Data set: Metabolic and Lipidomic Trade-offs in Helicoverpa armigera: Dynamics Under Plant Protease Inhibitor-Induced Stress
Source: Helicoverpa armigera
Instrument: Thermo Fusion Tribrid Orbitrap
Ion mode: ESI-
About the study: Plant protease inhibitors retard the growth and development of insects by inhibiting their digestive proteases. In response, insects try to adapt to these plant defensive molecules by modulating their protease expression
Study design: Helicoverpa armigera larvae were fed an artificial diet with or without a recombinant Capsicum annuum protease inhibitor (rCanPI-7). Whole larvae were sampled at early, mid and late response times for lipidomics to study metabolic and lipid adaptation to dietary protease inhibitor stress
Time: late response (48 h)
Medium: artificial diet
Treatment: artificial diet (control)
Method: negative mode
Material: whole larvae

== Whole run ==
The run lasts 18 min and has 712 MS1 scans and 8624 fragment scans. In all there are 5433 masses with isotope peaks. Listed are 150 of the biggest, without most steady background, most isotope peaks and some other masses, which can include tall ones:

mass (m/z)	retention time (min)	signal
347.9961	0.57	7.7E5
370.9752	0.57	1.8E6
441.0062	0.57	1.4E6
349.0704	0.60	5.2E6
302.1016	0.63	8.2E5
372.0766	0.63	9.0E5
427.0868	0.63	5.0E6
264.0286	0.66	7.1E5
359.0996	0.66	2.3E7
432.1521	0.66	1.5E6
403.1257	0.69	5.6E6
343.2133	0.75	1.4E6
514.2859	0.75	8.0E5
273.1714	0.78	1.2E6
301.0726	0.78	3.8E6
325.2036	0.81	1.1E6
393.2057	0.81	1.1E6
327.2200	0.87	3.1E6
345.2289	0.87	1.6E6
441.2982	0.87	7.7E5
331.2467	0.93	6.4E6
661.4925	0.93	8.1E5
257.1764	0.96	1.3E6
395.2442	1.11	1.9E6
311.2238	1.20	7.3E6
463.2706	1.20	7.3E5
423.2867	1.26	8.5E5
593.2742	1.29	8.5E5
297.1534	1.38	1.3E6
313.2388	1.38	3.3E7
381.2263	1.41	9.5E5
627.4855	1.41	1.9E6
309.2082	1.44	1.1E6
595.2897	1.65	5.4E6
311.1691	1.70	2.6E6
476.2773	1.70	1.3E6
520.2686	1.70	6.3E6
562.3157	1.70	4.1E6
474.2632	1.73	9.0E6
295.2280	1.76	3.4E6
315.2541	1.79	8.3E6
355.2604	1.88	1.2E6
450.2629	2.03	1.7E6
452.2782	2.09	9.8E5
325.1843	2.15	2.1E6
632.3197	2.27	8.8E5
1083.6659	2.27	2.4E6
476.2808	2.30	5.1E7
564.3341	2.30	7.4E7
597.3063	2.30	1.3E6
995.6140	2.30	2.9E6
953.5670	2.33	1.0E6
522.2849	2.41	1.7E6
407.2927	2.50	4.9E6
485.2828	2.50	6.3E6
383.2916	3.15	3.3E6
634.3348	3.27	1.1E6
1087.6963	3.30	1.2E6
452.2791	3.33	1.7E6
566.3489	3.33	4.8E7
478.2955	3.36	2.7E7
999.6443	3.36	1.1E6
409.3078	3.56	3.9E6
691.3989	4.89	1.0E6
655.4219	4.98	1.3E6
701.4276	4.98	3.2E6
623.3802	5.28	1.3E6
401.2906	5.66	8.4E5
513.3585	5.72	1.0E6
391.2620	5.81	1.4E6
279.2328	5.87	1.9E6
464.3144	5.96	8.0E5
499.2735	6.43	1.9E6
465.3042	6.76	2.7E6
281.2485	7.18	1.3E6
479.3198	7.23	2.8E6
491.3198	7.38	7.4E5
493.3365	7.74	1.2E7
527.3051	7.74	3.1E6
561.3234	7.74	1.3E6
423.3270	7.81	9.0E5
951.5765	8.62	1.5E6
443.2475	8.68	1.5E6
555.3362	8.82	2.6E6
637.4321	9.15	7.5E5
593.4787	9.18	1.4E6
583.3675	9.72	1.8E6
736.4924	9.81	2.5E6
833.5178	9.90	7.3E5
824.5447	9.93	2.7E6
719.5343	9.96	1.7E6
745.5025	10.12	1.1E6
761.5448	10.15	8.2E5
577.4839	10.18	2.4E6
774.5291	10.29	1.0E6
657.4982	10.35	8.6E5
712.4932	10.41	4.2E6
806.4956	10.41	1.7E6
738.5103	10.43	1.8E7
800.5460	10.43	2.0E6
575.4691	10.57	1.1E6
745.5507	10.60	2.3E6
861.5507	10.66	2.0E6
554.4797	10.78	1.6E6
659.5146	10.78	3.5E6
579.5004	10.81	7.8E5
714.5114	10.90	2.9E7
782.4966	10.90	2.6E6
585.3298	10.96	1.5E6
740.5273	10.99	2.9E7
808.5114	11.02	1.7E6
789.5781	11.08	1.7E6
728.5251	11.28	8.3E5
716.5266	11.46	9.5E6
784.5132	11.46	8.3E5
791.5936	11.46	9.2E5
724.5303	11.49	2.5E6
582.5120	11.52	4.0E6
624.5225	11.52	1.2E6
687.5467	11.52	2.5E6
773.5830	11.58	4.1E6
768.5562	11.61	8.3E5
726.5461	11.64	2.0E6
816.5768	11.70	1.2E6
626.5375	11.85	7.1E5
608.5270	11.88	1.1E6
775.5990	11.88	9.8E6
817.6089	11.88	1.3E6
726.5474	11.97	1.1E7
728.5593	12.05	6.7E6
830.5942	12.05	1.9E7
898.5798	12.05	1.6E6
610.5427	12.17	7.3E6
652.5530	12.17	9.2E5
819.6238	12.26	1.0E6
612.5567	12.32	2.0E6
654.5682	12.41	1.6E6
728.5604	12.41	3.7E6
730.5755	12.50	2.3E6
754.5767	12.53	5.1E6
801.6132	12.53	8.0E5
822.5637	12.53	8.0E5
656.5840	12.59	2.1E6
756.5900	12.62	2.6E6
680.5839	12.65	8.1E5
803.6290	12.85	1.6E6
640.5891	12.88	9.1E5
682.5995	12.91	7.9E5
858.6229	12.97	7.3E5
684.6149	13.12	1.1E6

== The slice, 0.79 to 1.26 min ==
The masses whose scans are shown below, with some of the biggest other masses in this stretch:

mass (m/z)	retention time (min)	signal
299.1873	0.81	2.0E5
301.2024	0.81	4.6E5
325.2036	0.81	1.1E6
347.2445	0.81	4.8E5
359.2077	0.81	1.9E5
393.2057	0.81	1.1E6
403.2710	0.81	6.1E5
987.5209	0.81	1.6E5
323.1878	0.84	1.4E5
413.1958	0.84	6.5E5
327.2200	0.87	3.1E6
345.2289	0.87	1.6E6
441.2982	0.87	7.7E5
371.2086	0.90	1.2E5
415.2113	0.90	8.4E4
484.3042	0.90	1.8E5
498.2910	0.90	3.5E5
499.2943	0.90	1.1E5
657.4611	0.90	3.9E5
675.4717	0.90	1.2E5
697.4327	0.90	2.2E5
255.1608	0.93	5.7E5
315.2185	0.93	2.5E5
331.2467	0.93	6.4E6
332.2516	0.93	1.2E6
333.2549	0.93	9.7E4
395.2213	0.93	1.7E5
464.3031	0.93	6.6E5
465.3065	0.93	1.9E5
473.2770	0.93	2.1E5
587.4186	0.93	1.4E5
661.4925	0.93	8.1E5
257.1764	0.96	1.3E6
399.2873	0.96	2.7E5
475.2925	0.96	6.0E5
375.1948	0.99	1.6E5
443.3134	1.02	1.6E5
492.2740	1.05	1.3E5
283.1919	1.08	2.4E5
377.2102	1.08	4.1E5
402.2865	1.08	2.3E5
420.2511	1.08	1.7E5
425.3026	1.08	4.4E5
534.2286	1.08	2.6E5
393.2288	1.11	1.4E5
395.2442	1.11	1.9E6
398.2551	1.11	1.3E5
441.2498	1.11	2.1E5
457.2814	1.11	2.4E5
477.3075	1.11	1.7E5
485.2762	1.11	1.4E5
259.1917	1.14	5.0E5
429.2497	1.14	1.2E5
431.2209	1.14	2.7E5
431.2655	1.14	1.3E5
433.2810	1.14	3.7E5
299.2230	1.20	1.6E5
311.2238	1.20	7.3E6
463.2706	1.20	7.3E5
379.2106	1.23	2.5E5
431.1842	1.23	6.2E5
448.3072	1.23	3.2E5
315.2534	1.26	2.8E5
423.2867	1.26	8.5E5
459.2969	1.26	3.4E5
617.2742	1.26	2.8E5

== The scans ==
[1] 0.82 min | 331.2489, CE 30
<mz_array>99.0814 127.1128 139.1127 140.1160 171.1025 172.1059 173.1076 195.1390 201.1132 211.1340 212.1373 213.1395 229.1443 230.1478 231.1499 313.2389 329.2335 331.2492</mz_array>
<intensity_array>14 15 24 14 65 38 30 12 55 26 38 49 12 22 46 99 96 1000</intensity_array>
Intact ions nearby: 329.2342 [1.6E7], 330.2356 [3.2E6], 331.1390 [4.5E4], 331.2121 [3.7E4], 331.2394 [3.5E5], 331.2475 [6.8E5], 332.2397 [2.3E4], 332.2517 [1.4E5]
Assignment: Ion C18H35O5-, likely [M-H]- of C18H36O5; structure open.

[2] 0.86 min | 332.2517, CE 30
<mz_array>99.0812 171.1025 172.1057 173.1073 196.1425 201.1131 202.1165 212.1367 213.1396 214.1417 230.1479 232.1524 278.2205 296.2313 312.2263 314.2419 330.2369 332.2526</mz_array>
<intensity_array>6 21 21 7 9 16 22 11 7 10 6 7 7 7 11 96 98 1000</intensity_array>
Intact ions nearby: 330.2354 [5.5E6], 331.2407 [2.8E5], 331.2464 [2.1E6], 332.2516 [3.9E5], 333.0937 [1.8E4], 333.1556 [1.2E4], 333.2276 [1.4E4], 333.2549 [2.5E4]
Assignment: Ion formula C18H35O5-; adduct and structure open. What was isolated is the M+1 isotope of that ion.

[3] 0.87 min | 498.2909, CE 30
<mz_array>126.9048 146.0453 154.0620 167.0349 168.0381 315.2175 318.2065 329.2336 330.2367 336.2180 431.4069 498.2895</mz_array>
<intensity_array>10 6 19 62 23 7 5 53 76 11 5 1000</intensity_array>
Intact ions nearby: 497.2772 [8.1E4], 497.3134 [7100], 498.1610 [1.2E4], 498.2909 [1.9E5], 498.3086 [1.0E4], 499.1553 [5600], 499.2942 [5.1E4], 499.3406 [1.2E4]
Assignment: Tentative composition C26H44NO6S-. This scan alone may not settle the call.
Fragment ions:
498.2895 = C26H44NO6S- precursor
336.2180 = C19H30NO4-
329.2336 = C18H33O5-
318.2065 = C19H28NO3-
315.2175 = C17H31O5-
167.0349 = C8H7O4-
146.0453 = C5H8NO4-
Chance of each structure for C26H45NO6S [M-H]-:
Taurodeoxycholic acid, CC(CCC(=O)NCCS(=O)(=O)O)C1CCC2C3CCC4CC(O)CCC4(C)C3CC(O)C12C: 0.24
CC(CCC(=O)NCCS(=O)(=O)O)C1CCC2C1C(C)CC1C2C(O)CC2CC(O)CCC21C: 0.03
CC(CCC(=O)NCCOS(=O)(=O)O)C1CCC2C3CCC4CC(O)CCC4(C)C3CCC12C: 0.03
not listed: 0.70

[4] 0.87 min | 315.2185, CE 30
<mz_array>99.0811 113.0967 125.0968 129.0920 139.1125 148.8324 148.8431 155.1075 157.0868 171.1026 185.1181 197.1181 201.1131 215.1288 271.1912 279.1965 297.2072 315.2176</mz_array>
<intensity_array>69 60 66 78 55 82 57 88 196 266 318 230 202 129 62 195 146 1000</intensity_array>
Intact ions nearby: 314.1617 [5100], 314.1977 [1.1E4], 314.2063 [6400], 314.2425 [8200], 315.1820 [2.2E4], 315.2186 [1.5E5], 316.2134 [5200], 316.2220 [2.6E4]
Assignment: Ion C17H31O5-, likely [M-H]- of C17H32O5; structure open. Likely class: Fatty Acyls.
Fragment ions:
315.2176 = C17H31O5- precursor
297.2072 = C17H29O4- loss of H2O
279.1965 = C17H27O3- loss of 2 H2O
271.1912 = C15H27O4- loss of C2H4O
215.1288 = C11H19O4-
201.1131 = C10H17O4-
197.1181 = C11H17O3-
185.1181 = C10H17O3-
171.1026 = C9H15O3-
157.0868 = C8H13O3-
155.1075 = C9H15O2-
139.1125 = C9H15O-
129.0920 = C7H13O2-
125.0968 = C8H13O-
113.0967 = C7H13O-
99.0811 = C6H11O-

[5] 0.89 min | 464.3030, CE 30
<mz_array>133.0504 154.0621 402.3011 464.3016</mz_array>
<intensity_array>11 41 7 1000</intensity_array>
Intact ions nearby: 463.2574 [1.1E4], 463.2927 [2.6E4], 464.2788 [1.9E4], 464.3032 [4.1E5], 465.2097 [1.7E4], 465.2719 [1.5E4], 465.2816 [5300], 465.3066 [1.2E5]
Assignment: Tentative composition C26H42NO6-. This scan alone may not settle the call.

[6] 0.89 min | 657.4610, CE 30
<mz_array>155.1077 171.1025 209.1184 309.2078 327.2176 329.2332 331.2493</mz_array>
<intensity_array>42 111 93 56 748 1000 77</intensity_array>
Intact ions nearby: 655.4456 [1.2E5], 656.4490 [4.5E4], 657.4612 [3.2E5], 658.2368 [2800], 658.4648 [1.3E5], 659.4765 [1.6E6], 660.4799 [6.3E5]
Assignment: Formula candidates: C36H65O10-, score 0.63; C35H66N2O7P-, score 0.30. The first would be C36H66O10 as [M-H]-. Assuming C36H65O10-: fragment formulas: 331.2493 C18H35O5-, 329.2332 C18H33O5-, 327.2176 C18H31O5-, 309.2078 C18H29O4-, 209.1184 C12H17O3-, 171.1025 C9H15O3-, 155.1077 C9H15O2-. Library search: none.

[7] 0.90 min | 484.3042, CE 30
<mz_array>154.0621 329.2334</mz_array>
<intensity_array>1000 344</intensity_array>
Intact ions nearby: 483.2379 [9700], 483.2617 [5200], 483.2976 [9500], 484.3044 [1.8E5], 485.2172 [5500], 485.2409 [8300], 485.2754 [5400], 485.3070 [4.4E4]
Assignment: Formula candidates: C24H42N3O7-, score 0.37. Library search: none.

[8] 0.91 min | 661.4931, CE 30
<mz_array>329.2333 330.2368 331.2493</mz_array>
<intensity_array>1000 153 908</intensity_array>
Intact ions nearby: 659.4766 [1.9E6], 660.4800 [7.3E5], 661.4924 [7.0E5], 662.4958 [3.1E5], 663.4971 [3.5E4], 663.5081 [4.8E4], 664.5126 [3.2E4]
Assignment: Formula candidates: C36H69O10-, score 0.50. Assuming C36H69O10-: peaks explained: 331.2493 C18H35O5-, 329.2333 C18H33O5-. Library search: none.

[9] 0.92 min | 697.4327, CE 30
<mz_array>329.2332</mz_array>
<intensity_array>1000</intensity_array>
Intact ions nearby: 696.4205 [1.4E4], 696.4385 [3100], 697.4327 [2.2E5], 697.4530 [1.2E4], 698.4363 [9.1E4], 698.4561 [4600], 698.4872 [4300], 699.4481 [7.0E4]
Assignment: Formula candidates: C34H66O12P-, score 0.62. The first would be C34H67O12P as [M-H]-. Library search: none.

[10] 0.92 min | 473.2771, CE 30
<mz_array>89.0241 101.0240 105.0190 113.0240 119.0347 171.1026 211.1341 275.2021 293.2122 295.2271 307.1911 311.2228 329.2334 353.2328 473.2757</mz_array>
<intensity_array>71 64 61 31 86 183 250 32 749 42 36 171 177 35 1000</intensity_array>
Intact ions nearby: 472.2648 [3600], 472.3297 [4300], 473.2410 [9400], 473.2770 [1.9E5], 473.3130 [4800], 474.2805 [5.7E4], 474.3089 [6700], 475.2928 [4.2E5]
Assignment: Tentative composition C24H41O9-. Likely class: Fatty Acyls.
Fragment ions:
473.2757 = C24H41O9- precursor
353.2328 = C20H33O5-
329.2334 = C18H33O5-
311.2228 = C18H31O4-
307.1911 = C18H27O4-
295.2271 = C18H31O3-
293.2122 = C18H29O3-
275.2021 = C18H27O2-
211.1341 = C12H19O3-
171.1026 = C9H15O3-
119.0347 = C4H7O4-
113.0240 = C5H5O3-
105.0190 = C3H5O4-
101.0240 = C4H5O3-
89.0241 = C3H5O3-

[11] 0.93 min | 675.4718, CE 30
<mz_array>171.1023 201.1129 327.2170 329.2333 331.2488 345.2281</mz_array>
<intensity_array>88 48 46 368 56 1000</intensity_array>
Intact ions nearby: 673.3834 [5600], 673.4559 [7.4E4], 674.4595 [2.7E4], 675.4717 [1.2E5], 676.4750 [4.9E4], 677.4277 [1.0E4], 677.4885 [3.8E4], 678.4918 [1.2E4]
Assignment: Formula candidates: C37H63N4O7-, score 0.17. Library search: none.

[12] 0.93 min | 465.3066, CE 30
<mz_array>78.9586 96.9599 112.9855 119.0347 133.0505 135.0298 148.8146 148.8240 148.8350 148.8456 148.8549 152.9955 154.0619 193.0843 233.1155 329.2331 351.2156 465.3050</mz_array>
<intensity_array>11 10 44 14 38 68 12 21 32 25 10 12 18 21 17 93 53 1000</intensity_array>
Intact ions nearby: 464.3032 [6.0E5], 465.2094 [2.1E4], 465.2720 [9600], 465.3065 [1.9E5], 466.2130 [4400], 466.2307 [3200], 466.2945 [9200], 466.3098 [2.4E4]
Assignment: [M-H]- of C26H43NO6; a weak lead is glycocholic acid, CC(CCC(=O)NCC(=O)O)C1CCC2C3C(O)CC4CC(O)CCC4(C)C3CC(O)C12C or something close to it. What was isolated is the M+1 isotope of that ion.

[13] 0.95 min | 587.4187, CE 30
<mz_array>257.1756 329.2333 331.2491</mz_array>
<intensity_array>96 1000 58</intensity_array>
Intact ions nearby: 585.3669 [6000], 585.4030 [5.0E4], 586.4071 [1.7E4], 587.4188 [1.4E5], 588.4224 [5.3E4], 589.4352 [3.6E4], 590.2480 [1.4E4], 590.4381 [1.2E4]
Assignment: Formula candidates: C32H59O9-, score 0.72; C33H55N4O5-, score 0.12. Assuming C32H59O9-: fragment formulas: 331.2491 C18H35O5-, 329.2333 C18H33O5-, 257.1756 C14H25O4-. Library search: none.

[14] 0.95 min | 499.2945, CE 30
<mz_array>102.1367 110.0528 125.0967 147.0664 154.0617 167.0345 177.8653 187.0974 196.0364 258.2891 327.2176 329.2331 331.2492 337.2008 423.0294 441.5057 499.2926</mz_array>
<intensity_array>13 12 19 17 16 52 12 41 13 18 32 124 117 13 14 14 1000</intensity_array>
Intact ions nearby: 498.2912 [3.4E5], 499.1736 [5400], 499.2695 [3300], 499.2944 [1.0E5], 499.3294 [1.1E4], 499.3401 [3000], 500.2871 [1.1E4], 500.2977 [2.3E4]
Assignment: Tentative composition C26H44NO6S-. What was isolated is the M+1 isotope of that ion.

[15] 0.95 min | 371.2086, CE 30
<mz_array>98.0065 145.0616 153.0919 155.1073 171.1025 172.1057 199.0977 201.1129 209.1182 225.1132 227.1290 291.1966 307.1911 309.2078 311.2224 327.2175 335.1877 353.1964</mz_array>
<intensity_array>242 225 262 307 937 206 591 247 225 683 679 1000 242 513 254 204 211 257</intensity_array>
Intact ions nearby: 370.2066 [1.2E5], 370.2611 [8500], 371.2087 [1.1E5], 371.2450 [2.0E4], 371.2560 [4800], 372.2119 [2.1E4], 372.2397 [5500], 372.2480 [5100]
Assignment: Ion formula C19H31O7-; adduct and structure open.
Fragment ions:
353.1964 = C19H29O6- loss of H2O
335.1877 = C19H27O5- loss of 2 H2O
327.2175 = C18H31O5- loss of CO2
309.2078 = C18H29O4- loss of CH2O3
307.1911 = C18H27O4- loss of CH2O2 + H2O
291.1966 = C18H27O3- loss of CH4O4
227.1290 = C12H19O4-
225.1132 = C12H17O4-
209.1182 = C12H17O3-
201.1129 = C10H17O4-
199.0977 = C10H15O4-
171.1025 = C9H15O3-
155.1073 = C9H15O2-
153.0919 = C9H13O2-

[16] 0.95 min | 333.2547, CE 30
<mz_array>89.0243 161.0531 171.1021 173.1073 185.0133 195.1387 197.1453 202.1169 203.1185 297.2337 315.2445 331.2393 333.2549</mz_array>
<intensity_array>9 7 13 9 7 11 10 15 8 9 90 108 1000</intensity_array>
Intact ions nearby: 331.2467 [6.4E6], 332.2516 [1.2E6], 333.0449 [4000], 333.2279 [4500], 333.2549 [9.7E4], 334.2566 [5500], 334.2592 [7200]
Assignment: Tentative composition C20H33N2O2-.

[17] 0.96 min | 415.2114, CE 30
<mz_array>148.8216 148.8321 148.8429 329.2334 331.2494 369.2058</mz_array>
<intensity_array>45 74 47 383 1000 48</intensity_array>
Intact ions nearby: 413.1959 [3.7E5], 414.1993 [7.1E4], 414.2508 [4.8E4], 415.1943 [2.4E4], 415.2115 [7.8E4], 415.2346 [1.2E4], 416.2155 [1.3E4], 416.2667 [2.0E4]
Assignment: Ion formula C22H32NaO6-; adduct and structure open. Another ion of the same compound would help confirm this. Much of the strong signal is not assigned to this ion.

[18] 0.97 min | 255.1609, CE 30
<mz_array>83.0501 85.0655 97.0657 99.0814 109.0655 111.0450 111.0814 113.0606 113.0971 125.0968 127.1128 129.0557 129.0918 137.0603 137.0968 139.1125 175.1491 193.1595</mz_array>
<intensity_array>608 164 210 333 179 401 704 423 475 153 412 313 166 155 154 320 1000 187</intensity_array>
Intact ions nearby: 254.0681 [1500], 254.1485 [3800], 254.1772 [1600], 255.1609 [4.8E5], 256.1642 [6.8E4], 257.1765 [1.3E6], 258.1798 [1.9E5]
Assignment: Ion formula C14H23O4-; adduct and structure open.
Fragment ions:
193.1595 = C13H21O- loss of CH2O3
175.1491 = C13H19- loss of CH4O4
139.1125 = C9H15O-
137.0968 = C9H13O-
137.0603 = C8H9O2-
129.0918 = C7H13O2-
129.0557 = C6H9O3-
127.1128 = C8H15O-
125.0968 = C8H13O-
113.0971 = C7H13O-
113.0606 = C6H9O2-
111.0814 = C7H11O-
111.0450 = C6H7O2-
109.0655 = C7H9O-
99.0814 = C6H11O-
97.0657 = C6H9O-
85.0655 = C5H9O-
83.0501 = C5H7O-

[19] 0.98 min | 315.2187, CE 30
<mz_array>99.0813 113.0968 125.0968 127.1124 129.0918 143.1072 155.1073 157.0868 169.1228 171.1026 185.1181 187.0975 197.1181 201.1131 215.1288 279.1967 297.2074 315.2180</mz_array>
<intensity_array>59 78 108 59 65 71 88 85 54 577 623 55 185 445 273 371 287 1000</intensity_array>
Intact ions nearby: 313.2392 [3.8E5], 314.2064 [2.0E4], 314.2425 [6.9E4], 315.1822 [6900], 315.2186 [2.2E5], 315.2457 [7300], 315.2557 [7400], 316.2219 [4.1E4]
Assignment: Ion C17H31O5-, likely [M-H]- of C17H32O5; structure open. Likely class: Fatty Acyls.
Fragment ions:
315.2180 = C17H31O5- precursor
297.2074 = C17H29O4- loss of H2O
279.1967 = C17H27O3- loss of 2 H2O
215.1288 = C11H19O4-
201.1131 = C10H17O4-
197.1181 = C11H17O3-
187.0975 = C9H15O4-
185.1181 = C10H17O3-
171.1026 = C9H15O3-
169.1228 = C10H17O2-
157.0868 = C8H13O3-
155.1073 = C9H15O2-
143.1072 = C8H15O2-
129.0918 = C7H13O2-
127.1124 = C8H15O-
125.0968 = C8H13O-
113.0968 = C7H13O-
99.0813 = C6H11O-

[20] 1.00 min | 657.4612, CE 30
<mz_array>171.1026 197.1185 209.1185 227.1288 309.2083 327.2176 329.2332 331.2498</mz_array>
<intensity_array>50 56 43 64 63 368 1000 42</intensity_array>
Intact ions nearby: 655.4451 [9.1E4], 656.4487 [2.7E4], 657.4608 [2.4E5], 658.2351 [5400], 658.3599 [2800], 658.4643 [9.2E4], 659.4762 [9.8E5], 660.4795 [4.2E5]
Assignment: Formula candidates: C36H65O10-, score 0.48; C35H66N2O7P-, score 0.18; C37H61N4O6-, score 0.10. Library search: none.

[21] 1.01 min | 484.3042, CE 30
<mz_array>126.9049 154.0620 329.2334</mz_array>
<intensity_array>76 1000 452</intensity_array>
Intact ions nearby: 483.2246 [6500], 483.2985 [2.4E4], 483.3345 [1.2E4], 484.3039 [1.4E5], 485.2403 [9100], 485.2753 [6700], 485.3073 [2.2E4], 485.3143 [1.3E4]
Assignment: Formula candidates: C24H42N3O7-, score 0.16. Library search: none.

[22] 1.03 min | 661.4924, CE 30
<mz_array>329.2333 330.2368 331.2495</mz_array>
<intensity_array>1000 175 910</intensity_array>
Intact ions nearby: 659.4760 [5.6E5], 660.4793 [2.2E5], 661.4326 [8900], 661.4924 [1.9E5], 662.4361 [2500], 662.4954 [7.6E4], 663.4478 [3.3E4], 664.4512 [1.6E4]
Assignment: Formula candidates: C36H69O10-, score 0.75; C37H65N4O6-, score 0.16. Assuming C36H69O10-: assigned product ions: 331.2495 C18H35O5-, 329.2333 C18H33O5-. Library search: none.

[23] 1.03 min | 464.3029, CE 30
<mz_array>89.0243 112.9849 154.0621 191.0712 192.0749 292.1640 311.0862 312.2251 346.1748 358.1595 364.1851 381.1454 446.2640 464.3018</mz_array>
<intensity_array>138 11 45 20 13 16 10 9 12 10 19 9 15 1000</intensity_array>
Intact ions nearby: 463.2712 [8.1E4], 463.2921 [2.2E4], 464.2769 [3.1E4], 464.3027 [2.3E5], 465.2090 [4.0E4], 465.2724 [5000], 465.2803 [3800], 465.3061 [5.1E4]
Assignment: [M-H]- of C26H43NO6; a weak lead is glycocholic acid, CC(CCC(=O)NCC(=O)O)C1CCC2C3C(O)CC4CC(O)CCC4(C)C3CC(O)C12C or something close to it. This scan alone may not settle the call.
Fragment ions:
464.3018 = C26H42NO6- precursor
191.0712 = C11H11O3-
89.0243 = C3H5O3-
Chance of each structure for C26H43NO6 [M-H]-:
glycocholic acid, CC(CCC(=O)NCC(=O)O)C1CCC2C3C(O)CC4CC(O)CCC4(C)C3CC(O)C12C: 0.10
glycohyocholic acid, CC(CCC(=O)NCC(=O)O)C1CCC2C3C(O)C(O)C4CC(O)CCC4(C)C3CCC12C: 0.04
not listed: 0.86

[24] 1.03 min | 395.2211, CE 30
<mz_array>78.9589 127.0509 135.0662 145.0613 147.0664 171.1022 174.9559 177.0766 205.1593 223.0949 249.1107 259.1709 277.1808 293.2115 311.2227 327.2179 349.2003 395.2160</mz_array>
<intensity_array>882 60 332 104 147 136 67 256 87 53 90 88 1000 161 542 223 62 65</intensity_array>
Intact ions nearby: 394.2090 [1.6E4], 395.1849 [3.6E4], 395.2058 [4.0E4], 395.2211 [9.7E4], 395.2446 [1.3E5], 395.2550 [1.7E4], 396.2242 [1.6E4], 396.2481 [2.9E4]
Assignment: Ion C18H36O7P-, likely [M-H]- of C18H37O7P; structure open. This scan alone may not settle the call. The spectrum may be mixed.
Fragment ions:
395.2160 = C18H36O7P- precursor
311.2227 = C18H31O4-
293.2115 = C18H29O3-
277.1808 = C17H25O3-
259.1709 = C17H23O2-
205.1593 = C14H21O-
171.1022 = C9H15O3-
147.0664 = C6H11O4-
135.0662 = C5H11O4-
78.9589 = O3P-
Chance of each structure for C18H37O7P [M-H]-:
phosphonooxy-(10S)-hydroxyoctadecanoate, CCCCCCCCC(O)C(CCCCCCCC(=O)O)OP(=O)(O)O: 0.35
9-hydroxy-10-phosphonooxyoctadecanoic acid, CCCCCCCCC(OP(=O)(O)O)C(O)CCCCCCCC(=O)O: 0.06
phosphono 12-hydroxyoctadecaneperoxoate, CCCCCCC(O)CCCCCCCCCCC(=O)OOP(=O)(O)O: 0.03
not listed: 0.56

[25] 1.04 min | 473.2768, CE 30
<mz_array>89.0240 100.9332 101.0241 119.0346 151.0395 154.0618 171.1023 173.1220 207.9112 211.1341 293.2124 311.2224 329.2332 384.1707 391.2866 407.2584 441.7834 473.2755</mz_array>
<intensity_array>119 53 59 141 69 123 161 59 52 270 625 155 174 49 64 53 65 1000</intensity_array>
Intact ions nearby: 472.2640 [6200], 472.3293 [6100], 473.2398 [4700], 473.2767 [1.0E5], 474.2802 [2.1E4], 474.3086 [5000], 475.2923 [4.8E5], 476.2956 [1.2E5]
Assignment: Tentative composition C24H41O9-. Likely class: Fatty Acyls.
Fragment ions:
473.2755 = C24H41O9- precursor
329.2332 = C18H33O5-
311.2224 = C18H31O4-
293.2124 = C18H29O3-
211.1341 = C12H19O3-
171.1023 = C9H15O3-
151.0395 = C8H7O3-
119.0346 = C4H7O4-
101.0241 = C4H5O3-
89.0240 = C3H5O3-

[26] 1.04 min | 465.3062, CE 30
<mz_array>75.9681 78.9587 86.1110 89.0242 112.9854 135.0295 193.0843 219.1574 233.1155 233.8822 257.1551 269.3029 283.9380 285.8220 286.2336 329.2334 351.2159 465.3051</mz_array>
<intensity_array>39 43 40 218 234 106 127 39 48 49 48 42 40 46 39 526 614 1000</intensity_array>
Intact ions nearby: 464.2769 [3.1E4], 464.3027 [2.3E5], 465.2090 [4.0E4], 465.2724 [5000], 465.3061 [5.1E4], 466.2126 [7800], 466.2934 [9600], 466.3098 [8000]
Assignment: [M-H]- of C26H43NO6; a weak lead is glycocholic acid, CC(CCC(=O)NCC(=O)O)C1CCC2C3C(O)CC4CC(O)CCC4(C)C3CC(O)C12C or something close to it. What was isolated is the M+1 isotope of that ion. The spectrum may be mixed.

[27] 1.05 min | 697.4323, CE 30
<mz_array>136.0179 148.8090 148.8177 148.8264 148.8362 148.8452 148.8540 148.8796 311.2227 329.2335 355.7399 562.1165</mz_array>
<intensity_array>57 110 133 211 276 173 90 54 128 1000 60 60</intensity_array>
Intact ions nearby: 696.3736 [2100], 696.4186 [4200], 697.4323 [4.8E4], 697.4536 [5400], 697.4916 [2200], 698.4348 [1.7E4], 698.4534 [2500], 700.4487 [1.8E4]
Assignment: Formula candidates: C41H61O9-, score 0.10. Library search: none.

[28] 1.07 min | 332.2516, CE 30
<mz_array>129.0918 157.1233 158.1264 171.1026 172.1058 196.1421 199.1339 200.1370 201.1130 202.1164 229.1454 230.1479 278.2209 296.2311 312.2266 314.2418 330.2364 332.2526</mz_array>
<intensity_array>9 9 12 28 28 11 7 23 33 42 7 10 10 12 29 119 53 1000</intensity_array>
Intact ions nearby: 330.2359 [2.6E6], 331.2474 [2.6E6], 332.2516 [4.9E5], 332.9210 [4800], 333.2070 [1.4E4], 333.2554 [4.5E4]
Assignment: Ion formula C18H35O5-; adduct and structure open. What was isolated is the M+1 isotope of that ion.

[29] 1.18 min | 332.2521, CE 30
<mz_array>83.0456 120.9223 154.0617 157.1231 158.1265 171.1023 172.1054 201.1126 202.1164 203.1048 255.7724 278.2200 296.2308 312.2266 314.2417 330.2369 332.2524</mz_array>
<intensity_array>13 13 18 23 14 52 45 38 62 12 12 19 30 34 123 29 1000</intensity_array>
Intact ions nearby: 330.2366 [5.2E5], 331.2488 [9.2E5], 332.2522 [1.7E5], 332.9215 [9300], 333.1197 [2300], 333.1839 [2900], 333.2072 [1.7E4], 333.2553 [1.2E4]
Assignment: Ion formula C18H35O5-; adduct and structure open. What was isolated is the M+1 isotope of that ion.

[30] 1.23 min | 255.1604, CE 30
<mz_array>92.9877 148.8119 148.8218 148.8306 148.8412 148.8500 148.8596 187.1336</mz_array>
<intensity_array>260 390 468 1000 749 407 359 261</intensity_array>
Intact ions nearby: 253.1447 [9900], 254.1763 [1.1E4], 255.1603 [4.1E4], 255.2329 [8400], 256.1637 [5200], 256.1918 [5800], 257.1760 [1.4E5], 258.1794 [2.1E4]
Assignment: Ion formula C14H23O4-; adduct and structure open. This scan alone may not settle the call. Much of the strong signal is not assigned to this ion.

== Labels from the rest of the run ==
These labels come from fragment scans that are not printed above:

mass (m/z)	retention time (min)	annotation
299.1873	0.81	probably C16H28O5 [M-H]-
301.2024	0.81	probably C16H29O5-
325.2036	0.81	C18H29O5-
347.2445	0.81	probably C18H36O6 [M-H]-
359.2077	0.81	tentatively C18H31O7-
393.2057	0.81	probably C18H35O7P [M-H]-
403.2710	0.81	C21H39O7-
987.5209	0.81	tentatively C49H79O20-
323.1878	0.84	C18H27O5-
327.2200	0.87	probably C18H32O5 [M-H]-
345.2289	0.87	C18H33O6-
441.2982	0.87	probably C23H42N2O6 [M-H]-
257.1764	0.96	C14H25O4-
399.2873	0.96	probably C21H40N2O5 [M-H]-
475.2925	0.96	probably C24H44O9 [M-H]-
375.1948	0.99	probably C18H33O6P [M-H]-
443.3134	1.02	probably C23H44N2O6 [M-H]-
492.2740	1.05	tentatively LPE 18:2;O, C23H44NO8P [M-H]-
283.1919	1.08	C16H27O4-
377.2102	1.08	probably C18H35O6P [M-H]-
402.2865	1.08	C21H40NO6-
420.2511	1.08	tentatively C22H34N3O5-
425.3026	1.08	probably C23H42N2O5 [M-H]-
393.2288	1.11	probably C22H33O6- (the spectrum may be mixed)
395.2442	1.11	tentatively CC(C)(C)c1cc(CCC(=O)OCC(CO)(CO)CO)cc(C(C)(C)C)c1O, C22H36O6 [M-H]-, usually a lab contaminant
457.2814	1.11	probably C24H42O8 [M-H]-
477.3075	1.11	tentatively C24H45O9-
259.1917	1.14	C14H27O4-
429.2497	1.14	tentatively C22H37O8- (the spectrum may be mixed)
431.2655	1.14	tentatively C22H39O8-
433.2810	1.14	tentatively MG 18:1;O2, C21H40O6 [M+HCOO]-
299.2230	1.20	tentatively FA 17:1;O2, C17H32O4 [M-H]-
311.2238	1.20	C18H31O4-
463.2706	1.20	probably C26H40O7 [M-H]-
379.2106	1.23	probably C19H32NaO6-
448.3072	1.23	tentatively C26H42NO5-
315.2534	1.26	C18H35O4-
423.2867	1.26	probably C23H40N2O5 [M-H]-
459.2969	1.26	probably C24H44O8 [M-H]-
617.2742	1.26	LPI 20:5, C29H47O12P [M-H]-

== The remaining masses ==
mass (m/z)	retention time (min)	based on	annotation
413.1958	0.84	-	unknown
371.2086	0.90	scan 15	C19H31O7-
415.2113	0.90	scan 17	probably C22H32NaO6- (the spectrum may be mixed)
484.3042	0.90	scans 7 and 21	unknown
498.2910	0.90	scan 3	tentatively C26H44NO6S-
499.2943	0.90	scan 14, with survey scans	probably an isotope peak of 498.2910
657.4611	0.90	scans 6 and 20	unknown
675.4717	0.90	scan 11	unknown
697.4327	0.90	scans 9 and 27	unknown
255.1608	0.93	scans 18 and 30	C14H23O4-
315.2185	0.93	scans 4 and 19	probably C17H32O5 [M-H]-
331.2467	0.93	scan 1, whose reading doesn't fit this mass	unknown
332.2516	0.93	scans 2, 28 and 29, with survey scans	probably an isotope peak of 331.2467
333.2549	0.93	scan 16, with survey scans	probably an isotope peak of 331.2467, and not the ion that its scan alone suggests
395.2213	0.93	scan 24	probably C18H37O7P [M-H]- (the spectrum may be mixed)
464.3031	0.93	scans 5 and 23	tentatively glycocholic acid or an isomer, C26H43NO6 [M-H]-
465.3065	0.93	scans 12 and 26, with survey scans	probably an isotope peak of 464.3031
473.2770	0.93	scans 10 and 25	tentatively C24H41O9-
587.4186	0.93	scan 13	unknown
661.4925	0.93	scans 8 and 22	unknown
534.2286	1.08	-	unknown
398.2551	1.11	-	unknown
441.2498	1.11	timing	probably [M+HCOO]- of the molecule that gives 395.2442 (C22H36O6), usually a lab contaminant
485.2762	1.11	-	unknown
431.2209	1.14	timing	probably [M+Cl]- of the molecule that gives 395.2442 (C22H36O6), usually a lab contaminant
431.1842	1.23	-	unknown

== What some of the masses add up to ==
- At 1.11 min, 3 masses probably come from one molecule, tentatively CC(C)(C)c1cc(CCC(=O)OCC(CO)(CO)CO)cc(C(C)(C)C)c1O (C22H36O6), usually a lab contaminant: 395.2442 [M-H]-, 441.2498 [M+HCOO]- and 431.2209 [M+Cl]-.